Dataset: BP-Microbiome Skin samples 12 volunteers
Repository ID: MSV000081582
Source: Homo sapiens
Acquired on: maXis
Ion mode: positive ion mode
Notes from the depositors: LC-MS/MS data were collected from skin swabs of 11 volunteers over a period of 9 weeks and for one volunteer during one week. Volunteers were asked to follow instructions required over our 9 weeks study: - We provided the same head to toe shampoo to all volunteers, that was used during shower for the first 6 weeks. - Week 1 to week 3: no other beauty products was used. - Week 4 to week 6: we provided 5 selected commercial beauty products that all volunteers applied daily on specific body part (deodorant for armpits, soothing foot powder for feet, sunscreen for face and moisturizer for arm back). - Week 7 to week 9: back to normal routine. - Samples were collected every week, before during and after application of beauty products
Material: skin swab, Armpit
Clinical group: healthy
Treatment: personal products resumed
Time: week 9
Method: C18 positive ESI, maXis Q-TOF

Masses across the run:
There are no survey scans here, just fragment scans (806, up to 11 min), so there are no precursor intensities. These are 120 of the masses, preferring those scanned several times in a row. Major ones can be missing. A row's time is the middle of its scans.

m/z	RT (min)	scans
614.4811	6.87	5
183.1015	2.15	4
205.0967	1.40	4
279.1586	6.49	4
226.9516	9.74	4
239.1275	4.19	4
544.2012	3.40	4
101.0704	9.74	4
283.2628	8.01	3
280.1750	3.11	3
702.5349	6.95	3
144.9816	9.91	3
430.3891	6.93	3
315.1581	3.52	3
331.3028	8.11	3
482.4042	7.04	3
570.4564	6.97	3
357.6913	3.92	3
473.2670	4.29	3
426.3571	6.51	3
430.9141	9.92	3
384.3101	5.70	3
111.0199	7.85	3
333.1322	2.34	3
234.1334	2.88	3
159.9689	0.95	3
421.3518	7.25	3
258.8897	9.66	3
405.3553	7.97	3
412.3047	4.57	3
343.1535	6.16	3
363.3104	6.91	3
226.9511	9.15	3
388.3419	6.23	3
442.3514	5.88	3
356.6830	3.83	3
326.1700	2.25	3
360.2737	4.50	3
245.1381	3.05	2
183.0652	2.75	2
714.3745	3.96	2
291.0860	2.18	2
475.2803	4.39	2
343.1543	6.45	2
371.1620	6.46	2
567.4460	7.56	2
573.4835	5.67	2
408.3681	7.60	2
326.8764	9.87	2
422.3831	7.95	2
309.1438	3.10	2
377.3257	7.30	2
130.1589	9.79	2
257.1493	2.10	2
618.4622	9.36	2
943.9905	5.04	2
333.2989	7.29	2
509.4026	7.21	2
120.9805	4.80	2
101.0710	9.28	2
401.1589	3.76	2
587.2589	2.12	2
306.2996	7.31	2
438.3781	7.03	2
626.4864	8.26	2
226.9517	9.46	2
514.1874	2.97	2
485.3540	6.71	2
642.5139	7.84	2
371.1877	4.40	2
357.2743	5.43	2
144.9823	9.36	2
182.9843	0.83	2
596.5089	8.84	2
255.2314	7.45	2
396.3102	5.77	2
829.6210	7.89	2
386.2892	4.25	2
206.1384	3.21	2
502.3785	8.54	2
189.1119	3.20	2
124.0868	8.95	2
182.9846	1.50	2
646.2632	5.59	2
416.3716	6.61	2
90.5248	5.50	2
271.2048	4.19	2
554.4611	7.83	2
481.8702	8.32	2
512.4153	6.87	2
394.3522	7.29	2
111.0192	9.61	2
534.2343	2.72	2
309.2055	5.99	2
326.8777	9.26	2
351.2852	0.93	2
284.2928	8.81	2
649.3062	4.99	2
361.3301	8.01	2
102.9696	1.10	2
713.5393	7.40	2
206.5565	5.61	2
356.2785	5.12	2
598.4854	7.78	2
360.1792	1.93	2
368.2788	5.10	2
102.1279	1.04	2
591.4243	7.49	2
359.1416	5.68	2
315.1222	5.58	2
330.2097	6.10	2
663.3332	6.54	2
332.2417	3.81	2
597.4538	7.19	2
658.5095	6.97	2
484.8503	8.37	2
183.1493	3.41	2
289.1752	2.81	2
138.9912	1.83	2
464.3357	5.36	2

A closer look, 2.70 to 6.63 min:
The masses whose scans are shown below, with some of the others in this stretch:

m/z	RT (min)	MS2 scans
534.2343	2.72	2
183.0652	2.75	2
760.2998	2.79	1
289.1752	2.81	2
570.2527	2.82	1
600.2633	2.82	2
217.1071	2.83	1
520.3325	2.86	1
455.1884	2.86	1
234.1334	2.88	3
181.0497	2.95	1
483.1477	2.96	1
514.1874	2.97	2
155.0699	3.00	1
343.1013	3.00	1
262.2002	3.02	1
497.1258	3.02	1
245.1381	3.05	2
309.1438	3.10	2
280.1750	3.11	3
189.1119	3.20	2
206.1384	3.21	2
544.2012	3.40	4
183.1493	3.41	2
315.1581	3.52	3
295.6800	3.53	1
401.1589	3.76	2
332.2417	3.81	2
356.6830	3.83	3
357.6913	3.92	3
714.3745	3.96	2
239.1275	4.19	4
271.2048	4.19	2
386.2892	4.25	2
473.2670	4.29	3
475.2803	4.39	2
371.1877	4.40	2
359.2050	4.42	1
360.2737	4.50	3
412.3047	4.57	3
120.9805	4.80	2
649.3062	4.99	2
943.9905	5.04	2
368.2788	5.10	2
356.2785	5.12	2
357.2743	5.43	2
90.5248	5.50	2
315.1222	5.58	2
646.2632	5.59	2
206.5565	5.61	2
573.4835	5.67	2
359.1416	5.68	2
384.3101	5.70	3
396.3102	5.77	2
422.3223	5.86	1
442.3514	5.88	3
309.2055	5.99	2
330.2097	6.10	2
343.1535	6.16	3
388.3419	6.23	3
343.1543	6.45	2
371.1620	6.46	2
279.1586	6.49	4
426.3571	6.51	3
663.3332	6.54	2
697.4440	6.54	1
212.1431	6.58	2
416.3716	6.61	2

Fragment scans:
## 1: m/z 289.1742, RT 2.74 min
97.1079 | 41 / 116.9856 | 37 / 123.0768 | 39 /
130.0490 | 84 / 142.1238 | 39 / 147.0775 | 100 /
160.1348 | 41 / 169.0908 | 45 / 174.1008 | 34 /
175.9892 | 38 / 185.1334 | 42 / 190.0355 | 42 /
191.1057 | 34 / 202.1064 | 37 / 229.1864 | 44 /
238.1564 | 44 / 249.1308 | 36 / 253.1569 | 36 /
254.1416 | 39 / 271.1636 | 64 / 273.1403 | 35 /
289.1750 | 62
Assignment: The ion is C13H25N2O5+. This scan alone may not settle the call.

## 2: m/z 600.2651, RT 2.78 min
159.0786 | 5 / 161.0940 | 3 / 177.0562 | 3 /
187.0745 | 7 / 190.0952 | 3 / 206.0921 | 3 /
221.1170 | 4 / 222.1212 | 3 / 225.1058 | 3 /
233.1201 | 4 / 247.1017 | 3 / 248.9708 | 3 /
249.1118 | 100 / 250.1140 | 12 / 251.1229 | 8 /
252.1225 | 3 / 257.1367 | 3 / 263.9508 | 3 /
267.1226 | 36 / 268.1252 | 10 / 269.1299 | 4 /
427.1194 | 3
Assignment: Level 3: C28H38O13 | [M+NH4]+ | Lyoniresinol 9'-glucoside or isomer | COc1cc(C2c3c(cc(OC)c(O)c3OC)CC(CO)C2COC2OC(CO)C(O)C(O)C2O)cc(OC)c1O The isomer COc1cc(C2c3c(cc(OC)c(O)c3OC)CC(COC3OC(CO)C(O)C(O)C3O)C2CO)cc(OC)c1O fits about as well.
Assigned peaks: m/z 187.0745 C12H11O2+; m/z 221.1170 C13H17O3+; m/z 249.1118 C14H17O4+; m/z 267.1226 C14H19O5+

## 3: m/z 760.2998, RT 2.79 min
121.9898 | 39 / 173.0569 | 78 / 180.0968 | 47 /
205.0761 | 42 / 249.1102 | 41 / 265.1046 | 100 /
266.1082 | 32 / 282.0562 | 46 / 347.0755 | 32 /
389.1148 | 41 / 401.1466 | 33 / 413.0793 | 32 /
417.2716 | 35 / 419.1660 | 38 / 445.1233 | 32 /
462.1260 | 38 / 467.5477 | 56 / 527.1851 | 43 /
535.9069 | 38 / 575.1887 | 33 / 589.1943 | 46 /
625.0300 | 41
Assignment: The ion is C34H50NO18+. This scan alone may not settle the call. (p = 0.95).
Assigned peaks: m/z 249.1102 C14H17O4+; m/z 265.1046 C14H17O5+; m/z 347.0755 C17H15O8+; m/z 389.1148 C27H17O3+; m/z 419.1660 C22H27O8+; m/z 462.1260 C18H24NO13+; m/z 589.1943 C22H37O18+

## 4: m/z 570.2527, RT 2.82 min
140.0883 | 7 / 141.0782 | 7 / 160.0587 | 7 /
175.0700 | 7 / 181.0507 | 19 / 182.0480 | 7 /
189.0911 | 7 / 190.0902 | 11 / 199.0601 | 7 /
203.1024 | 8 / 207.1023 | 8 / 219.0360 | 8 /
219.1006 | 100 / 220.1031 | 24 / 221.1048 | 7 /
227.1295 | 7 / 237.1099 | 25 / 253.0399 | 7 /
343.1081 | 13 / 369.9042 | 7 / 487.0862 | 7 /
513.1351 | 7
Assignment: Best ion formula, uncertain: C27H40NO12+. (p = 0.58).
Ranked candidates for C27H36O12 [M+NH4]+: 5'-Methoxyisolariciresinol 3alpha-O-beta-glucopyranoside, COc1cc2c(cc1O)C(c1cc(OC)c(O)c(OC)c1)C(COC1OC(CO)C(O)C(O)C1O)C(CO)C2 0.14; COc1cc2c(cc1O)C(c1cc(OC)c(O)c(OC)c1)C(CO)C(COC1OC(CO)C(O)C(O)C1O)C2 0.11; none of these 0.75
Assigned peaks: m/z 181.0507 C9H9O4+; m/z 189.0911 C12H13O2+; m/z 199.0601 C9H11O5+; m/z 207.1023 C12H15O3+; m/z 219.1006 C13H15O3+; m/z 237.1099 C13H17O4+

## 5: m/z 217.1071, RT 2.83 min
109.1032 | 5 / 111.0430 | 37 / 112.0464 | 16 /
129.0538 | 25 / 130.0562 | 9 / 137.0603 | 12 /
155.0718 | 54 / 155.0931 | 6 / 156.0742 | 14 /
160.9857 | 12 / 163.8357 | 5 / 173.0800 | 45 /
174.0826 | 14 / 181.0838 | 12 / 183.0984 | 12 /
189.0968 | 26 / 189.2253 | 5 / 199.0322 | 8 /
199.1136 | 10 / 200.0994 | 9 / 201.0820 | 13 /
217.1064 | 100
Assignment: The ion is C10H17O5+. This scan alone may not settle the call.

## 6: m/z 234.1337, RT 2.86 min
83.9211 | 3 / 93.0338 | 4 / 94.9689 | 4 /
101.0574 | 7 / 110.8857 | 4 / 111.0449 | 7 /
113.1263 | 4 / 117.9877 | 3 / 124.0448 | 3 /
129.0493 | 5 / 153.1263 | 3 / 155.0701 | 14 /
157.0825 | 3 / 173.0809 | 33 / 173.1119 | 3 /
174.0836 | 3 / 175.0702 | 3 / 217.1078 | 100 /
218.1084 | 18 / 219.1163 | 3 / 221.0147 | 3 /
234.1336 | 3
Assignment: [M+NH4]+ of C10H16O5; best candidate, uncertain: Lactone G (AA-DEG), O=C1CCCCC(=O)OCCOCCO1. This scan alone may not settle the call. (p = 0.60).
Ranked candidates for C10H16O5 [M+NH4]+: Lactone G (AA-DEG), O=C1CCCCC(=O)OCCOCCO1 0.60; 6-(2-ethenoxyethoxy)-6-oxohexanoic acid, C=COCCOC(=O)CCCCC(=O)O 0.03; none of these 0.37
Assigned peaks: m/z 111.0449 C6H7O2+; m/z 155.0701 C8H11O3+; m/z 173.0809 C8H13O4+ (loss of C2H7NO); m/z 217.1078 C10H17O5+ (loss of NH3); m/z 234.1336 C10H20NO5+ (precursor)

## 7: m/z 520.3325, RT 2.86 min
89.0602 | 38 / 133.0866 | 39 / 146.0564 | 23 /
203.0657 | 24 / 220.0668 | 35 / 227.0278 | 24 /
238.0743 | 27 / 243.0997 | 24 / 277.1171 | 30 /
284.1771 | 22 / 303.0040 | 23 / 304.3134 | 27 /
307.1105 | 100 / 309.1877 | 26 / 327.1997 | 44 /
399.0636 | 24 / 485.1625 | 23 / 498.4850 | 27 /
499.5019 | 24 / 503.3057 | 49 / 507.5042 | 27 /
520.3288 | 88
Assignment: Best ion formula, uncertain: C22H50NO12+. This scan alone may not settle the call. Much of the strong signal is not assigned to this ion.

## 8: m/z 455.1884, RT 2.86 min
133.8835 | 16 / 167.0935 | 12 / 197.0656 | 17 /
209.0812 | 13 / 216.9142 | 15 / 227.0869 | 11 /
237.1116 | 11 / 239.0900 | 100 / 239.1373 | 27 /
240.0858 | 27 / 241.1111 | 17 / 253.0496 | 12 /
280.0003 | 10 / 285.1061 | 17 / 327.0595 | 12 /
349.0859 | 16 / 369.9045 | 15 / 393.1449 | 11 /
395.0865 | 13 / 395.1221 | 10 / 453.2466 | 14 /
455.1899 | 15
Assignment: Appears at about the same time as scan 6, and together they fit one molecule, C10H16O5, as [M+NH4]+ there and [2M+Na]+ here. So this ion is probably C20H32NaO10+.

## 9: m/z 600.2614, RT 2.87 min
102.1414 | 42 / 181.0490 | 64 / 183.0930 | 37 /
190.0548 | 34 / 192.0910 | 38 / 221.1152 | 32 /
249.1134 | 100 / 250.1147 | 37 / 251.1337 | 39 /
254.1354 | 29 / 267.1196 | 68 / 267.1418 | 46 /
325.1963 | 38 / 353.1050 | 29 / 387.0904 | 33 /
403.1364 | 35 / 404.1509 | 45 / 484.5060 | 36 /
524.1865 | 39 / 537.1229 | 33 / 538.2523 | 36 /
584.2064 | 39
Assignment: The ion is C28H42NO13+. This scan alone may not settle the call.

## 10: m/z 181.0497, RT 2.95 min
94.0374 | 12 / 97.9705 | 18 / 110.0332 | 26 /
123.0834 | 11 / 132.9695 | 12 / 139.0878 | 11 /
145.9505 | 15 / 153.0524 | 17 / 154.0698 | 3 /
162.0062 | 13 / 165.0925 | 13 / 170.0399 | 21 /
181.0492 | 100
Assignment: Best ion formula, uncertain: C9H9O4+. This scan alone may not settle the call. Much of the strong signal is not assigned to this ion.

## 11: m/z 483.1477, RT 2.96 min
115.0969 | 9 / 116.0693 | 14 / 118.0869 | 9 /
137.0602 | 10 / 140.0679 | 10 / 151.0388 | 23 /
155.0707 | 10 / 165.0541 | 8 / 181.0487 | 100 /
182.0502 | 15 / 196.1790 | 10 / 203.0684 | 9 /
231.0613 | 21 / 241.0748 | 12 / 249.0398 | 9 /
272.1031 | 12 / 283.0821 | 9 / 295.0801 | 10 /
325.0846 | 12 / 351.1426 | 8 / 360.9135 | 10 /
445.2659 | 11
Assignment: Best ion formula, uncertain: C22H27O12+. Another ion of the same compound would help confirm this. (p = 0.78).
Assigned peaks: m/z 137.0602 C8H9O2+; m/z 151.0388 C8H7O3+; m/z 155.0707 C8H11O3+; m/z 165.0541 C9H9O3+; m/z 181.0487 C9H9O4+; m/z 203.0684 C12H11O3+; m/z 249.0398 C12H9O6+; m/z 283.0821 C13H15O7+; m/z 295.0801 C14H15O7+; m/z 351.1426 C18H23O7+

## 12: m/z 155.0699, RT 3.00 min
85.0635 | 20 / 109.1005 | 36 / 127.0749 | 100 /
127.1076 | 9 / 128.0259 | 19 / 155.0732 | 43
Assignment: Likely formula C8H10O3 ([M+H]+, ion C8H11O3+). (p = 0.75).
Ranked candidates for C8H10O3 [M+H]+: 3-methylidene-4-propyloxolane-2,5-dione, C=C1C(=O)OC(=O)C1CCC 0.15; 5-ethylidene-3,3-dimethyloxolane-2,4-dione, CC=C1OC(=O)C(C)(C)C1=O 0.06; 4-acetyl-5-oxohex-3-enal, CC(=O)C(=CCC=O)C(C)=O 0.06; none of these 0.73
Assigned peaks: m/z 85.0635 C5H9O+ (loss of C3H2O2); m/z 127.0749 C7H11O2+ (loss of CO)

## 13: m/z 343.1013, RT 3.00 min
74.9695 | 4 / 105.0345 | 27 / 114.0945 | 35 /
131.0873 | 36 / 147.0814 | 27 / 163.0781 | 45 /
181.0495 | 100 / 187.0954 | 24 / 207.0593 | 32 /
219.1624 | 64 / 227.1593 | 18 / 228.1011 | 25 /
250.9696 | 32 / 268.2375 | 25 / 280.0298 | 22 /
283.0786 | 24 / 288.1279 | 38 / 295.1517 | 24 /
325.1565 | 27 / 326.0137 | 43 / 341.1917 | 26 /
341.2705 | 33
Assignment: Best ion formula, uncertain: C15H19O9+. This scan alone may not settle the call. Much of the strong signal is not assigned to this ion.

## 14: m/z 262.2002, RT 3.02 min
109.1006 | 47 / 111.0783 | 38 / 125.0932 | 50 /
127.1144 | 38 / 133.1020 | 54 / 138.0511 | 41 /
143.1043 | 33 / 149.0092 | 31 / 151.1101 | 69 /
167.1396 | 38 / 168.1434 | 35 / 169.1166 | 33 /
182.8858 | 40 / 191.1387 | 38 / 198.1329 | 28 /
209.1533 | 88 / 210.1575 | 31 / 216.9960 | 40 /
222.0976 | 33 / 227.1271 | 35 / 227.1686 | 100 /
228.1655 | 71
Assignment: Best ion formula, uncertain: C13H28NO4+. This scan alone may not settle the call. Much of the strong signal is not assigned to this ion.

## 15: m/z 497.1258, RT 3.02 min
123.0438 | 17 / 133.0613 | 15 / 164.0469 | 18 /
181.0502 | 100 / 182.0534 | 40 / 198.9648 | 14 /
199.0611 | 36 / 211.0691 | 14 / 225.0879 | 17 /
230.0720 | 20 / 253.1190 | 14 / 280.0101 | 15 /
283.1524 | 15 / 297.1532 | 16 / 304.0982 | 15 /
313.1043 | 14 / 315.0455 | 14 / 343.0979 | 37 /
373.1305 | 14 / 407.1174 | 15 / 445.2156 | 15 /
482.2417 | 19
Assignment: Best ion formula, uncertain: C22H25O13+. This scan alone may not settle the call. Much of the strong signal is not assigned to this ion.

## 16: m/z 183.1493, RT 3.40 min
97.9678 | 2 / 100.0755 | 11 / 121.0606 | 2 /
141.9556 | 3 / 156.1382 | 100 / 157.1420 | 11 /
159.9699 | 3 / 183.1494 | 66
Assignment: Likely formula C10H18N2O ([M+H]+, ion C10H19N2O+). (p = 0.95).
Assigned peaks: m/z 100.0755 C5H10NO+ (loss of C5H9N); m/z 156.1382 C9H18NO+ (loss of HCN); m/z 183.1494 C10H19N2O+ (precursor)

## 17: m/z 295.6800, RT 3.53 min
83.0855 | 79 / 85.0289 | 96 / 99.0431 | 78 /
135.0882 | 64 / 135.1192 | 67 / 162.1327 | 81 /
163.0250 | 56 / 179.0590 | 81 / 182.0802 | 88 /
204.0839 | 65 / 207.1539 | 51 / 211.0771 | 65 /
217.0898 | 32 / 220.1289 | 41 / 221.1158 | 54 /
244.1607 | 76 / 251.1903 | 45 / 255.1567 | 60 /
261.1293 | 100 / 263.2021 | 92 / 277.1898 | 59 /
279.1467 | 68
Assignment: Fragments with one fitting formula: 85.0289 C4H5O2+, 83.0855 C6H11+.

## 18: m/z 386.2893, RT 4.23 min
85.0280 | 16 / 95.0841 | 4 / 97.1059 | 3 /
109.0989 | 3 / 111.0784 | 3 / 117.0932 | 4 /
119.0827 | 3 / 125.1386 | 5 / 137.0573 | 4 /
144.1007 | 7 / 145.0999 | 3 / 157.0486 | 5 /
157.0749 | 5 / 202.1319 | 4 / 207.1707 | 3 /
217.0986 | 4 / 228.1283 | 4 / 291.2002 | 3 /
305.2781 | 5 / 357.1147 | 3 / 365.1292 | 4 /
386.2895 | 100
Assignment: CAR 14:1;O, C21H39NO5, [M+H]+; acylcarnitine by its class-specific fragments.
Assigned peaks: m/z 85.0280 C4H5O2+; m/z 95.0841 C7H11+; m/z 144.1007 C7H14NO2+; m/z 145.0999 C11H13+; m/z 157.0486 C7H9O4+; m/z 386.2895 C21H40NO5+ (precursor)

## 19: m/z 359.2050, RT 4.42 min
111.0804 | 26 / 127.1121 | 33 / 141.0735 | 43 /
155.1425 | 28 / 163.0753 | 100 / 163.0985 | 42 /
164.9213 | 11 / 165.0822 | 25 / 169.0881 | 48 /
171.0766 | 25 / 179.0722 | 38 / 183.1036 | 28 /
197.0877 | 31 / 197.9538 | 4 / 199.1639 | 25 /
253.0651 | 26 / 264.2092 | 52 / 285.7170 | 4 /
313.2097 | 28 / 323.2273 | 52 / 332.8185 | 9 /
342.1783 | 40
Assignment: Losses from the precursor: NH3 to 342.1783, HCl to 323.2273.

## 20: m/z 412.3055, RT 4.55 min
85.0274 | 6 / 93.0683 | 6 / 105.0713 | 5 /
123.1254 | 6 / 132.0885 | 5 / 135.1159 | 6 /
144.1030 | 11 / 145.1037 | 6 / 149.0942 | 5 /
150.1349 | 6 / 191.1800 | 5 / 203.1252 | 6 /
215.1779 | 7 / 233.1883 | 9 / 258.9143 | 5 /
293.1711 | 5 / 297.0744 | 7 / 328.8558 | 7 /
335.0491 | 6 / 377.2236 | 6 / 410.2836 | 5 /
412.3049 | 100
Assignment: acylcarnitine; CAR 16:2;O; C23H41NO5; [M+H]+.
Assigned peaks: m/z 85.0274 C4H5O2+; m/z 93.0683 C7H9+; m/z 135.1159 C10H15+; m/z 144.1030 C7H14NO2+; m/z 191.1800 C14H23+; m/z 215.1779 C16H23+; m/z 233.1883 C16H25O+; m/z 412.3049 C23H42NO5+ (precursor)

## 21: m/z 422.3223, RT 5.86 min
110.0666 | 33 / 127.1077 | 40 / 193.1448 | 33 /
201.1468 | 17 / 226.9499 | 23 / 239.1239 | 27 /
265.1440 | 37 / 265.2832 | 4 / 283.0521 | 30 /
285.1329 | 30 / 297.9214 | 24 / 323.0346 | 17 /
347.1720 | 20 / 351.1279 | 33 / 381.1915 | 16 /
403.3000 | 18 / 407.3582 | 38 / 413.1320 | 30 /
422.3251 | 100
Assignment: Best ion formula, uncertain: C23H45NNaO4+. Another ion of the same compound would help confirm this. Much of the strong signal is not assigned to this ion.

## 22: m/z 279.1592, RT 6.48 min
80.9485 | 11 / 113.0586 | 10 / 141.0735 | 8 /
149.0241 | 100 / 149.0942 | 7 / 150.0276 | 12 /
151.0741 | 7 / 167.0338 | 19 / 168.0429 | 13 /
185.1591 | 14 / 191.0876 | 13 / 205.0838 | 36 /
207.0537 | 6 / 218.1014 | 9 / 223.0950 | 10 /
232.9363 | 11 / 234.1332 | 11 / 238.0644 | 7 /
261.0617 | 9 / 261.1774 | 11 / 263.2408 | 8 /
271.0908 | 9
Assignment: Likely formula C16H22O4 ([M+H]+, ion C16H23O4+). (p = 0.91).
Ranked candidates for C16H22O4 [M+H]+: Dibutyl phthalate, CCCCOC(=O)c1ccccc1C(=O)OCCCC 0.22; Diisobutyl phthalate, CC(C)COC(=O)c1ccccc1C(=O)OCC(C)C 0.04; Dibutyl terephthalate, CCCCOC(=O)c1ccc(C(=O)OCCCC)cc1 0.03; none of these 0.71
Assigned peaks: m/z 113.0586 C6H9O2+; m/z 149.0241 C8H5O3+; m/z 151.0741 C9H11O2+; m/z 167.0338 C8H7O4+; m/z 205.0838 C12H13O3+ (loss of C4H10O); m/z 223.0950 C12H15O4+ (loss of C4H8)

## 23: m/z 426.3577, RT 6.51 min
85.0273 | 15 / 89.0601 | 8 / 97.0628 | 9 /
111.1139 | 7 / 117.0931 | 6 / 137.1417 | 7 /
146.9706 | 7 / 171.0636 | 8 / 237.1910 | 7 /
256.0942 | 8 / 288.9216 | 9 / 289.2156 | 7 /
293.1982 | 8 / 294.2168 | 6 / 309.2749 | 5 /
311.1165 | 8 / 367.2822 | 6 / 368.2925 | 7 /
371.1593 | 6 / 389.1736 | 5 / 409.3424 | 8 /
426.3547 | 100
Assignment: Lipid: CAR 18:1 (C25H47NO4, [M+H]+). Double-bond position and branching are not determined.
Assigned peaks: m/z 85.0273 C4H5O2+; m/z 171.0636 C8H11O4+; m/z 367.2822 C22H39O4+ (loss of C3H9N); m/z 426.3547 C25H48NO4+ (precursor)

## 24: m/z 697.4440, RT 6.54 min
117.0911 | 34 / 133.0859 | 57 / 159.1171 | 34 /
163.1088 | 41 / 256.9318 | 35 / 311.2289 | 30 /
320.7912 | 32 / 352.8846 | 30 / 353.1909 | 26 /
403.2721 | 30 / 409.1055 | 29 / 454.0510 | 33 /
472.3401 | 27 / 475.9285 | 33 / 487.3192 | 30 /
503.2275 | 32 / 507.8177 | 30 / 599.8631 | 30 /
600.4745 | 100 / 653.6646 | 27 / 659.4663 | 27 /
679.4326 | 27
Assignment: Losses from the precursor: H2O to 679.4326. Fragments with one fitting formula: 159.1171 C12H15+.

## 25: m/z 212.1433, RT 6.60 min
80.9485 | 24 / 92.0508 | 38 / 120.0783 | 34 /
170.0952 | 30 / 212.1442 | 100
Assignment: Likely formula C15H17N ([M+H]+, ion C15H18N+). (p = 0.91).
Ranked candidates: N-phenyl-4-propan-2-ylaniline, CC(C)c1ccc(Nc2ccccc2)cc1 as [M+H]+ 0.10; 3-[(4-propan-2-ylphenyl)methyl]pyridine, CC(C)c1ccc(Cc2cccnc2)cc1 as [M+H]+ 0.04; pronethalol, CC(C)NCC(O)c1ccc2ccccc2c1 as [M+H-H2O]+ 0.04; none of these 0.82
Assigned peaks: m/z 92.0508 C6H6N+; m/z 170.0952 C12H12N+ (loss of C3H6); m/z 212.1442 C15H18N+ (precursor)

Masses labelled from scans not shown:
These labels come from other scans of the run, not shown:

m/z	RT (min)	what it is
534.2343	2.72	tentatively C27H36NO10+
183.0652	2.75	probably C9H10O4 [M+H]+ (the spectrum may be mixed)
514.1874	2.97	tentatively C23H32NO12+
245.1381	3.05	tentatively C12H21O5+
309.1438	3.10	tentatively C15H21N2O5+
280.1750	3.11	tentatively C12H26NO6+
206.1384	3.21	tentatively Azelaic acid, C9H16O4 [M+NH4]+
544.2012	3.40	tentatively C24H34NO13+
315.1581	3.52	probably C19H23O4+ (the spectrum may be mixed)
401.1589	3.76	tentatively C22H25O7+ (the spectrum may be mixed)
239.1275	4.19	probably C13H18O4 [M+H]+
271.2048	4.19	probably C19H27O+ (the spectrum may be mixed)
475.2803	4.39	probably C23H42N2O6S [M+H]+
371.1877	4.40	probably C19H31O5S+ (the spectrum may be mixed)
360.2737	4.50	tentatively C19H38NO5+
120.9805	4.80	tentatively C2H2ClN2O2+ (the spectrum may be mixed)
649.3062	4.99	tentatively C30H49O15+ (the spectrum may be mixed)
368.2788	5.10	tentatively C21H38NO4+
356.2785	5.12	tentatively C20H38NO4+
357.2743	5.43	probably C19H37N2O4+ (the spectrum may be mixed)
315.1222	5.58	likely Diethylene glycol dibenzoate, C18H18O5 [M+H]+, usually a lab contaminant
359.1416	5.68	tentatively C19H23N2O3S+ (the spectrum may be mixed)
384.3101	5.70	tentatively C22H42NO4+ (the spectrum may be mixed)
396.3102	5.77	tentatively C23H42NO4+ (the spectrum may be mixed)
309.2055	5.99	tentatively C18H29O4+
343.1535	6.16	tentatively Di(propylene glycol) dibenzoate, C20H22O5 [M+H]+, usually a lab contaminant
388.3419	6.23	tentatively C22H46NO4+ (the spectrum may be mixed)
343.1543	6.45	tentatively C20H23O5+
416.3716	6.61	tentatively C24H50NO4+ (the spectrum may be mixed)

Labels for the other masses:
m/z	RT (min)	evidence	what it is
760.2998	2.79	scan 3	probably C34H50NO18+
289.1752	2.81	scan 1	probably C13H25N2O5+
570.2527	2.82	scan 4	tentatively C27H40NO12+
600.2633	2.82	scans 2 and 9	tentatively Lyoniresinol 9'-glucoside or an isomer, C28H38O13 [M+NH4]+
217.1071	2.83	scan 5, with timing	probably [M+H]+ of the molecule that gives 234.1334 (tentatively Lactone G (AA-DEG)), usually a lab contaminant
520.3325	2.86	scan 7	tentatively C22H50NO12+ (the spectrum may be mixed)
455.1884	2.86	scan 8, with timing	probably [2M+Na]+ of the molecule that gives 234.1334 (tentatively Lactone G (AA-DEG)), usually a lab contaminant
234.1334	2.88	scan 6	tentatively Lactone G (AA-DEG), C10H16O5 [M+NH4]+, usually a lab contaminant
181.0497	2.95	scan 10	tentatively C9H9O4+ (the spectrum may be mixed)
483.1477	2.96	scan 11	tentatively C22H27O12+
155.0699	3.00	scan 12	probably C8H10O3 [M+H]+
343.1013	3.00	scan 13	tentatively C15H19O9+ (the spectrum may be mixed)
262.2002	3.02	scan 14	tentatively C13H28NO4+ (the spectrum may be mixed)
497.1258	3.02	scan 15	tentatively C22H25O13+ (the spectrum may be mixed)
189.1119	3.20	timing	probably [M+H]+ of the molecule that gives 206.1384 (tentatively Azelaic acid)
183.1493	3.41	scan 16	probably C10H18N2O [M+H]+
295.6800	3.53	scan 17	not assigned
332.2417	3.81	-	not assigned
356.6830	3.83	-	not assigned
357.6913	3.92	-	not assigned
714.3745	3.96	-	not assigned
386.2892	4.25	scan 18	CAR 14:1;O, C21H39NO5 [M+H]+
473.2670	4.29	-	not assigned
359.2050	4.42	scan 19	not assigned
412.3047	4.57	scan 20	CAR 16:2;O, C23H41NO5 [M+H]+
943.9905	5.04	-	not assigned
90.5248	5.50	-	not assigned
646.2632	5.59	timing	probably [2M+NH4]+ of the molecule that gives 315.1222 (likely Diethylene glycol dibenzoate), usually a lab contaminant
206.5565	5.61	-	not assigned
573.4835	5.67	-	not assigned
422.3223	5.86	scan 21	tentatively C23H45NNaO4+ (the spectrum may be mixed)
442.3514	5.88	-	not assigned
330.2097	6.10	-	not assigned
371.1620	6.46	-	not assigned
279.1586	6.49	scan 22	probably C16H22O4 [M+H]+
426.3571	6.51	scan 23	CAR 18:1, C25H47NO4 [M+H]+
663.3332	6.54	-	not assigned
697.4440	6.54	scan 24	not assigned
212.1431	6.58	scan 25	probably C15H17N [M+H]+

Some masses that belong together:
- At 2.88 min, 3 masses probably come from one molecule, tentatively Lactone G (AA-DEG) (C10H16O5), usually a lab contaminant: 234.1334 [M+NH4]+, 217.1071 [M+H]+ and 455.1884 [2M+Na]+.
- At 3.21 min, 2 masses probably come from one molecule, tentatively Azelaic acid (C9H16O4): 206.1384 [M+NH4]+ and 189.1119 [M+H]+.
- At 5.58 min, 2 masses probably come from one molecule, likely Diethylene glycol dibenzoate (C18H18O5), usually a lab contaminant: 315.1222 [M+H]+ and 646.2632 [2M+NH4]+.